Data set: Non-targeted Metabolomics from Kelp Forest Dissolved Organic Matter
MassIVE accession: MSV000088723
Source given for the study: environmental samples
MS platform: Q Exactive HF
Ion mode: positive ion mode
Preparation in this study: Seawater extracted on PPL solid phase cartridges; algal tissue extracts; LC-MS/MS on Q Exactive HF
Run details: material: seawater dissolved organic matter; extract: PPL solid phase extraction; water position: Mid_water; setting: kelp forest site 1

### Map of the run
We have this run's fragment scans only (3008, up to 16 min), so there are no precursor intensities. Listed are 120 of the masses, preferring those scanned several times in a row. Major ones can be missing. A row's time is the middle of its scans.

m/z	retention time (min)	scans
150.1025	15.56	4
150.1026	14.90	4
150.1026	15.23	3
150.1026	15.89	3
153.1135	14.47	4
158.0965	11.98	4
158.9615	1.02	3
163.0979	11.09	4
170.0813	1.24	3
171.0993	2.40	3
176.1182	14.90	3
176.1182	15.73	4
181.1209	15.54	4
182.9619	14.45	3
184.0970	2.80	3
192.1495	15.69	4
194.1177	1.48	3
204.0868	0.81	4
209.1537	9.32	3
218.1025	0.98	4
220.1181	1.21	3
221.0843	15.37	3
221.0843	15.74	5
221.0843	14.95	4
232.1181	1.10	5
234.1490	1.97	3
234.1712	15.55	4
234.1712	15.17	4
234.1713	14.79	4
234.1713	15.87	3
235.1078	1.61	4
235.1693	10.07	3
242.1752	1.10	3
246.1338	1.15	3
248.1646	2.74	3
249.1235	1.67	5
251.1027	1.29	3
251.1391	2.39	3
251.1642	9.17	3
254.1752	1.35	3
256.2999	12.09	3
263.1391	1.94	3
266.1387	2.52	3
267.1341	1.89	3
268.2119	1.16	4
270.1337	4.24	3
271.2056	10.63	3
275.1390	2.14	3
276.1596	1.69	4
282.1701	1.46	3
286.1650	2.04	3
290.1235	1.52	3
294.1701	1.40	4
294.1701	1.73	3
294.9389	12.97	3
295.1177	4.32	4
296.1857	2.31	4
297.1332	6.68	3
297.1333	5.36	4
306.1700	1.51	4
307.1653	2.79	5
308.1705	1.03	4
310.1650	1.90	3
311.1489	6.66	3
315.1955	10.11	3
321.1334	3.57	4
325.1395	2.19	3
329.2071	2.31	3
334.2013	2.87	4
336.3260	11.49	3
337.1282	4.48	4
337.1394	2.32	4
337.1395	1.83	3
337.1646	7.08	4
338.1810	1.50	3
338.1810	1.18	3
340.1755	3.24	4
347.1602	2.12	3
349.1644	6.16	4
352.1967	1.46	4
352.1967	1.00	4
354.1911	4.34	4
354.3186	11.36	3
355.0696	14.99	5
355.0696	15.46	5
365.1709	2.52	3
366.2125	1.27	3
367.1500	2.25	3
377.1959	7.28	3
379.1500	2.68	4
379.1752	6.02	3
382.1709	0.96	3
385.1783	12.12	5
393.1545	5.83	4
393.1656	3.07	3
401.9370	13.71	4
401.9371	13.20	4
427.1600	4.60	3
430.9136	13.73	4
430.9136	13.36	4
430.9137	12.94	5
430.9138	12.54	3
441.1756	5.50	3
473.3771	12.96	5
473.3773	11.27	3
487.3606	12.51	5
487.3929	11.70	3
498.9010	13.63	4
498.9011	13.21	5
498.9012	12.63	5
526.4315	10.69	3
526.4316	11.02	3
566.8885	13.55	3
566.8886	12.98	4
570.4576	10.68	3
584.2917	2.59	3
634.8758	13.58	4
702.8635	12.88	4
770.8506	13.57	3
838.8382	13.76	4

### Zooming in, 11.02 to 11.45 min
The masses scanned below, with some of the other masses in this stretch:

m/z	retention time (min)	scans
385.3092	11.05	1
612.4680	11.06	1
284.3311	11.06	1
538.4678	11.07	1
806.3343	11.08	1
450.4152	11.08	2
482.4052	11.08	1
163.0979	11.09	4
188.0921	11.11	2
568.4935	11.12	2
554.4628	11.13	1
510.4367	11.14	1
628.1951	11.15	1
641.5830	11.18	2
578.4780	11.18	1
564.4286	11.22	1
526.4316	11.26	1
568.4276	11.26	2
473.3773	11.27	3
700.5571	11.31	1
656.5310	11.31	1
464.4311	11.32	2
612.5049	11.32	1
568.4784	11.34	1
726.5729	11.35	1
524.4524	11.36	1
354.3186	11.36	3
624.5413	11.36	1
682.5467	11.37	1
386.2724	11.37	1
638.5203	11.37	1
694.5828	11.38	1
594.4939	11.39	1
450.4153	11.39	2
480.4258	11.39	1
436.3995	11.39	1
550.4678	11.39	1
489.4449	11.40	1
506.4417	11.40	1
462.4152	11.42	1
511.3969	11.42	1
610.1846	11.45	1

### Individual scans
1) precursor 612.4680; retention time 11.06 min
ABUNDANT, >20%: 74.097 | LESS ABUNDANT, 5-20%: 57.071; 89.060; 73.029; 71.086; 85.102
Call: Ion formula probably C31H66NO10+. This spectrum alone may not be enough to confirm it.
Annotated peaks:
  m/z 89.060 C4H9O2+
  m/z 85.102 C6H13+
  m/z 73.029 C3H5O2+
  m/z 71.086 C5H11+
  m/z 57.071 C4H9+

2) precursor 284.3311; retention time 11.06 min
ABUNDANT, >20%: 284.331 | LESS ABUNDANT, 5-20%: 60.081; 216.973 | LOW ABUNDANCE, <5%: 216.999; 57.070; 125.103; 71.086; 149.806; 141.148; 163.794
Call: Composition C19H42N+; not identified further.

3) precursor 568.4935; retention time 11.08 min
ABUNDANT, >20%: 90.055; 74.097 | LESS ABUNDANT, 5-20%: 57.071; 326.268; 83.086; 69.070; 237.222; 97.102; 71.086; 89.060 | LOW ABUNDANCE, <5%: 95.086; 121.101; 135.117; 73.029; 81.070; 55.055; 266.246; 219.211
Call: Tentatively CC(C)CCCCCCCCCCCC(=O)OC(CCCCCCCCCCCC(C)C)CC(=O)NCC(=O)O or a related isomer (C34H65NO5, [M+H]+).
Annotated peaks:
  m/z 237.222 C16H29O+
  m/z 219.211 C16H27+
  m/z 135.117 C10H15+
  m/z 121.101 C9H13+
  m/z 97.102 C7H13+
  m/z 95.086 C7H11+
  m/z 90.055 C3H8NO2+
  m/z 83.086 C6H11+
  m/z 81.070 C6H9+
  m/z 74.097 C4H12N+
  m/z 73.029 C3H5O2+
  m/z 71.086 C5H11+
  m/z 69.070 C5H9+
  m/z 57.071 C4H9+
  m/z 55.055 C4H7+

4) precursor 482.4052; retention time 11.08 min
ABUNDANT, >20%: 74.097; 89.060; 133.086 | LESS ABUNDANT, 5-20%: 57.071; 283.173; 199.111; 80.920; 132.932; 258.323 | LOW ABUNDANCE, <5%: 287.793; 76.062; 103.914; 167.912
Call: Composition C25H56NO7+; not identified further.
Annotated peaks:
  m/z 57.071 C4H9+

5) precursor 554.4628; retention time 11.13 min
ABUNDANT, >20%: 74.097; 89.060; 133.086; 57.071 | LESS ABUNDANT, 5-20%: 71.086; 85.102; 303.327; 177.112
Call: Composition C29H64NO8+; not identified further.
Annotated peaks:
  m/z 85.102 C6H13+
  m/z 71.086 C5H11+
  m/z 57.071 C4H9+

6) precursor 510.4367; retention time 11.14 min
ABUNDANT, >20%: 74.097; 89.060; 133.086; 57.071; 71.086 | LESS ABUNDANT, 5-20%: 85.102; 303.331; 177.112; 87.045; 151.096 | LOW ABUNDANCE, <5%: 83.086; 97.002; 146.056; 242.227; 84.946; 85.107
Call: Composition C27H60NO7+; not identified further.
Annotated peaks:
  m/z 151.096 C6H15O4+
  m/z 87.045 C4H7O2+
  m/z 85.102 C6H13+
  m/z 83.086 C6H11+
  m/z 71.086 C5H11+
  m/z 57.071 C4H9+

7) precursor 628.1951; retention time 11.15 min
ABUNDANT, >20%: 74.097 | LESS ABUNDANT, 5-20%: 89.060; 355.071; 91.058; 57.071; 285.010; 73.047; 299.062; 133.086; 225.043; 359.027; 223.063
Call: Likely siloxane background ion.

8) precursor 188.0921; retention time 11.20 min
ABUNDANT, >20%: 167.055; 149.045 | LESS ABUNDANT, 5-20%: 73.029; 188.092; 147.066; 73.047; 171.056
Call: Likely siloxane background ion.

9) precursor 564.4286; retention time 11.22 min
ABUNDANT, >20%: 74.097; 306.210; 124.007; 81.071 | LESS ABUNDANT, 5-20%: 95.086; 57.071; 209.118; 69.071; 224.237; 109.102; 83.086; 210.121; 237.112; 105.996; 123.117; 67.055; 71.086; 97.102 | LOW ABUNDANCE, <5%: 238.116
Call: By mass alone: 123.117 C9H15+, 109.102 C8H13+, 95.086 C7H11+, 83.086 C6H11+, 71.086 C5H11+. No confident formula. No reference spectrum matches.

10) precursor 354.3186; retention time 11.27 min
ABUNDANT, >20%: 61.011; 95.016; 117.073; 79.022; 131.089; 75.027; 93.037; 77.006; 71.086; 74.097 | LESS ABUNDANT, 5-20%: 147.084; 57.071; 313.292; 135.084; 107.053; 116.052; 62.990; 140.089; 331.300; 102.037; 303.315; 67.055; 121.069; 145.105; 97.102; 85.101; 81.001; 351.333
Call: By mass alone: 97.102 C7H13+, 85.101 C6H13+, 74.097 C4H12N+. No confident formula. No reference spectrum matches.

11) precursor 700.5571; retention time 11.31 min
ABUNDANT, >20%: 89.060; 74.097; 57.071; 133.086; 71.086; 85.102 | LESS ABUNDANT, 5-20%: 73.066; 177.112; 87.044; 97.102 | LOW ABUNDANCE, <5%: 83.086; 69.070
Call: Composition C36H78NO11+; not identified further.
Annotated peaks:
  m/z 177.112 C8H17O4+
  m/z 133.086 C6H13O3+
  m/z 97.102 C7H13+
  m/z 89.060 C4H9O2+
  m/z 87.044 C4H7O2+
  m/z 85.102 C6H13+
  m/z 83.086 C6H11+
  m/z 73.066 C4H9O+
  m/z 71.086 C5H11+
  m/z 69.070 C5H9+
  m/z 57.071 C4H9+

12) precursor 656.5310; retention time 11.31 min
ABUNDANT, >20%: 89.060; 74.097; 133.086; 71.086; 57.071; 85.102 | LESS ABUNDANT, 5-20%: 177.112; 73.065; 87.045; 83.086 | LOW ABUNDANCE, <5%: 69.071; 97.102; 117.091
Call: Composition C34H74NO10+; not identified further.
Annotated peaks:
  m/z 117.091 C6H13O2+
  m/z 97.102 C7H13+
  m/z 87.045 C4H7O2+
  m/z 85.102 C6H13+
  m/z 83.086 C6H11+
  m/z 73.065 C4H9O+
  m/z 71.086 C5H11+
  m/z 69.071 C5H9+
  m/z 57.071 C4H9+

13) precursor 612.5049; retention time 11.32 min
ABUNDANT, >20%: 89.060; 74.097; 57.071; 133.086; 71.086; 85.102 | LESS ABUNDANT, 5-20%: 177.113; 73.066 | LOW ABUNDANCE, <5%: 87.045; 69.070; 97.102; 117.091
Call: Composition C32H70NO9+; not identified further.
Annotated peaks:
  m/z 117.091 C6H13O2+
  m/z 97.102 C7H13+
  m/z 87.045 C4H7O2+
  m/z 85.102 C6H13+
  m/z 73.066 C4H9O+
  m/z 71.086 C5H11+
  m/z 69.070 C5H9+
  m/z 57.071 C4H9+

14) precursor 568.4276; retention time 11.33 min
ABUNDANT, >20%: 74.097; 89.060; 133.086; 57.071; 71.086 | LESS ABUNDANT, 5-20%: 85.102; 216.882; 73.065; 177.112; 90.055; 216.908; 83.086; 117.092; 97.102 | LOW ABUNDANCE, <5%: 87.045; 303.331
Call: By mass alone: 133.086 C6H13O3+, 117.092 C6H13O2+, 97.102 C7H13+, 90.055 C3H8NO2+, 89.060 C4H9O2+, 85.102 C6H13+. Often a marker: 133.086 (polyethylene glycol unit), 89.060 (polyethylene glycol unit); isomers are possible. No confident formula. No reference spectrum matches.

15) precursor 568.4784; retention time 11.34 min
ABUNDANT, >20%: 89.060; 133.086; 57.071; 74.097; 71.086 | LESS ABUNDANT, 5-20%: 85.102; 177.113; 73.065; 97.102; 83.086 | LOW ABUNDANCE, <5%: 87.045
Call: Composition C30H66NO8+; not identified further. Likely class: Organooxygen compounds.
Annotated peaks:
  m/z 97.102 C7H13+
  m/z 87.045 C4H7O2+
  m/z 85.102 C6H13+
  m/z 83.086 C6H11+
  m/z 73.065 C4H9O+
  m/z 71.086 C5H11+
  m/z 57.071 C4H9+

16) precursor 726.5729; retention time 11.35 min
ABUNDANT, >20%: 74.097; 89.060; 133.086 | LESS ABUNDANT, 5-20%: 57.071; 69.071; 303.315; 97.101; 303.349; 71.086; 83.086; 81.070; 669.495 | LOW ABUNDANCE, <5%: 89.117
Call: Ion formula probably C38H80NO11+. Another ion of the same compound would help confirm this.
Annotated peaks:
  m/z 97.101 C7H13+
  m/z 83.086 C6H11+
  m/z 81.070 C6H9+
  m/z 74.097 C4H12N+
  m/z 71.086 C5H11+
  m/z 69.071 C5H9+
  m/z 57.071 C4H9+

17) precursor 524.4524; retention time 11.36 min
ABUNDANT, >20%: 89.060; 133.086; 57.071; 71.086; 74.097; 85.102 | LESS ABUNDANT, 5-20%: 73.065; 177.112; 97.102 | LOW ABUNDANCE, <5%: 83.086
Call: Composition C28H62NO7+; not identified further.
Annotated peaks:
  m/z 97.102 C7H13+
  m/z 85.102 C6H13+
  m/z 83.086 C6H11+
  m/z 73.065 C4H9O+
  m/z 71.086 C5H11+
  m/z 57.071 C4H9+

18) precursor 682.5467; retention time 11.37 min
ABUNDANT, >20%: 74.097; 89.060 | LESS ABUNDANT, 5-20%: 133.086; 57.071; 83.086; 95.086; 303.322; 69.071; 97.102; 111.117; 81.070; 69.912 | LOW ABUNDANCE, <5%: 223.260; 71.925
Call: Ion formula probably C36H76NO10+. Another ion of the same compound would help confirm this.
Annotated peaks:
  m/z 111.117 C8H15+
  m/z 97.102 C7H13+
  m/z 95.086 C7H11+
  m/z 83.086 C6H11+
  m/z 81.070 C6H9+
  m/z 74.097 C4H12N+
  m/z 69.071 C5H9+
  m/z 57.071 C4H9+

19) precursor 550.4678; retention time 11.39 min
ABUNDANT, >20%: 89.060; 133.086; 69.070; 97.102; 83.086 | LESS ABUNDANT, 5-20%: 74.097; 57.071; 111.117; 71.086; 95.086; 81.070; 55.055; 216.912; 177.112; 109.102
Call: Tentatively CCCCCCCCC=CCCCCCCCCOCCOCCOCCOCCOCCOCCO or a related isomer (C30H60O7, [M+NH4]+). Likely class: Organooxygen compounds.
Annotated peaks:
  m/z 111.117 C8H15+
  m/z 109.102 C8H13+
  m/z 97.102 C7H13+
  m/z 95.086 C7H11+
  m/z 83.086 C6H11+
  m/z 81.070 C6H9+
  m/z 71.086 C5H11+
  m/z 69.070 C5H9+
  m/z 57.071 C4H9+
  m/z 55.055 C4H7+

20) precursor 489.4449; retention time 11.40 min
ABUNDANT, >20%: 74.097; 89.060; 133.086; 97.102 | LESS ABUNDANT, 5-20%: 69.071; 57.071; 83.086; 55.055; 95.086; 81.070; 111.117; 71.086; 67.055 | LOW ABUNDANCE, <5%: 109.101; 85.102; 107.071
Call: By mass alone: 133.086 C6H13O3+, 111.117 C8H15+, 97.102 C7H13+, 95.086 C7H11+, 89.060 C4H9O2+, 83.086 C6H11+, 81.070 C6H9+, 74.097 C4H12N+, 71.086 C5H11+, 67.055 C5H7+. Often a marker: 133.086 (polyethylene glycol unit), 89.060 (polyethylene glycol unit); isomers are possible. No confident formula. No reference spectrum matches.

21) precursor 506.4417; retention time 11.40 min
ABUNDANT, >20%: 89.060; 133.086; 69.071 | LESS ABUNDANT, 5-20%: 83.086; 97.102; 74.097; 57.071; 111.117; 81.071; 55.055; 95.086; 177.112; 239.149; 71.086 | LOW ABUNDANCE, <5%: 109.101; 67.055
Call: Tentatively CCCCCCCCC=CCCCCCCCCOCCOCCOCCOCCOCCO or a related isomer (C28H56O6, [M+NH4]+). Likely class: Organooxygen compounds.
Annotated peaks:
  m/z 239.149 C10H23O6+
  m/z 111.117 C8H15+
  m/z 109.101 C8H13+
  m/z 97.102 C7H13+
  m/z 95.086 C7H11+
  m/z 83.086 C6H11+
  m/z 81.071 C6H9+
  m/z 71.086 C5H11+
  m/z 69.071 C5H9+
  m/z 67.055 C5H7+
  m/z 57.071 C4H9+
  m/z 55.055 C4H7+

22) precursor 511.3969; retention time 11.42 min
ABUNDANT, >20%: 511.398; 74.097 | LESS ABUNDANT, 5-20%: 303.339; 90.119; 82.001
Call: Appears at about the same time as scan 21, and the two masses fit one molecule, C28H56O6, as [M+NH4]+ there and [M+Na]+ here. That would make the ion C28H56NaO6+.

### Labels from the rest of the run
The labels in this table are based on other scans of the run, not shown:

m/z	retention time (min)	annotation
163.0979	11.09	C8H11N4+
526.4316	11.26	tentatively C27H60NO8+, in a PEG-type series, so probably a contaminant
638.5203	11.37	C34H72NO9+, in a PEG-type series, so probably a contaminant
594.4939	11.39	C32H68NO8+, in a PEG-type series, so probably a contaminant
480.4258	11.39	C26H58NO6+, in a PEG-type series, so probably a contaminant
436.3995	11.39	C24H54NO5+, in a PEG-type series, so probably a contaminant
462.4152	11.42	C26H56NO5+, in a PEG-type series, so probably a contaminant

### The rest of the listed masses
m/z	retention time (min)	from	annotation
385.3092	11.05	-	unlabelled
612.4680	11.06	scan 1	tentatively C31H66NO10+
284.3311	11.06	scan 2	probably C19H42N+
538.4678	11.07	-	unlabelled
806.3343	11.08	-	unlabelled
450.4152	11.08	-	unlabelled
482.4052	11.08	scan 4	C25H56NO7+, in a PEG-type series, so probably a contaminant
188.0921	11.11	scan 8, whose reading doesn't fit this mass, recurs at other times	unlabelled (perhaps background, or a peak's tail)
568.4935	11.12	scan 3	tentatively CC(C)CCCCCCCCCCCC(=O)OC(CCCCCCCCCCCC(C)C)CC(=O)NCC(=O)O or an isomer, C34H65NO5 [M+H]+
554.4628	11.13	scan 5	C29H64NO8+
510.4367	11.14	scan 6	C27H60NO7+
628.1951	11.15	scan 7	probably a siloxane background ion
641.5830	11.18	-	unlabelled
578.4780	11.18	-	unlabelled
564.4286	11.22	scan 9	unlabelled
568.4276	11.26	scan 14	unlabelled
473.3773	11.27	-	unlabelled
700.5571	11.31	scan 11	C36H78NO11+, in a PEG-type series, so probably a contaminant
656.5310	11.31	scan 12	C34H74NO10+, in a PEG-type series, so probably a contaminant
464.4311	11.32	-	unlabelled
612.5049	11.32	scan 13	C32H70NO9+, in a PEG-type series, so probably a contaminant
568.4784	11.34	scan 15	C30H66NO8+, in a PEG-type series, so probably a contaminant
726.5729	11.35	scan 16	tentatively C38H80NO11+, in a PEG-type series, so probably a contaminant
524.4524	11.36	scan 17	C28H62NO7+, in a PEG-type series, so probably a contaminant
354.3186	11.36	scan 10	unlabelled
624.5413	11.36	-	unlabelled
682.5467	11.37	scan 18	tentatively C36H76NO10+, in a PEG-type series, so probably a contaminant
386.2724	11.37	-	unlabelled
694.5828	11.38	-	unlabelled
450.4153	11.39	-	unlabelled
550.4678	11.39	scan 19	tentatively CCCCCCCCC=CCCCCCCCCOCCOCCOCCOCCOCCOCCO or an isomer, C30H60O7 [M+NH4]+, usually a lab contaminant
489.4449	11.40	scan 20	unlabelled
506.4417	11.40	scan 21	tentatively CCCCCCCCC=CCCCCCCCCOCCOCCOCCOCCOCCO or an isomer, C28H56O6 [M+NH4]+, usually a lab contaminant
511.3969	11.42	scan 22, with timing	probably [M+Na]+ of the molecule that gives 506.4417 (tentatively CCCCCCCCC=CCCCCCCCCOCCOCCOCCOCCOCCO or an isomer), usually a lab contaminant
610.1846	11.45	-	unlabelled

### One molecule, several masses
- At 11.40 min, 2 masses probably come from one molecule, tentatively CCCCCCCCC=CCCCCCCCCOCCOCCOCCOCCOCCO or an isomer (C28H56O6), usually a lab contaminant: 506.4417 [M+NH4]+ and 511.3969 [M+Na]+.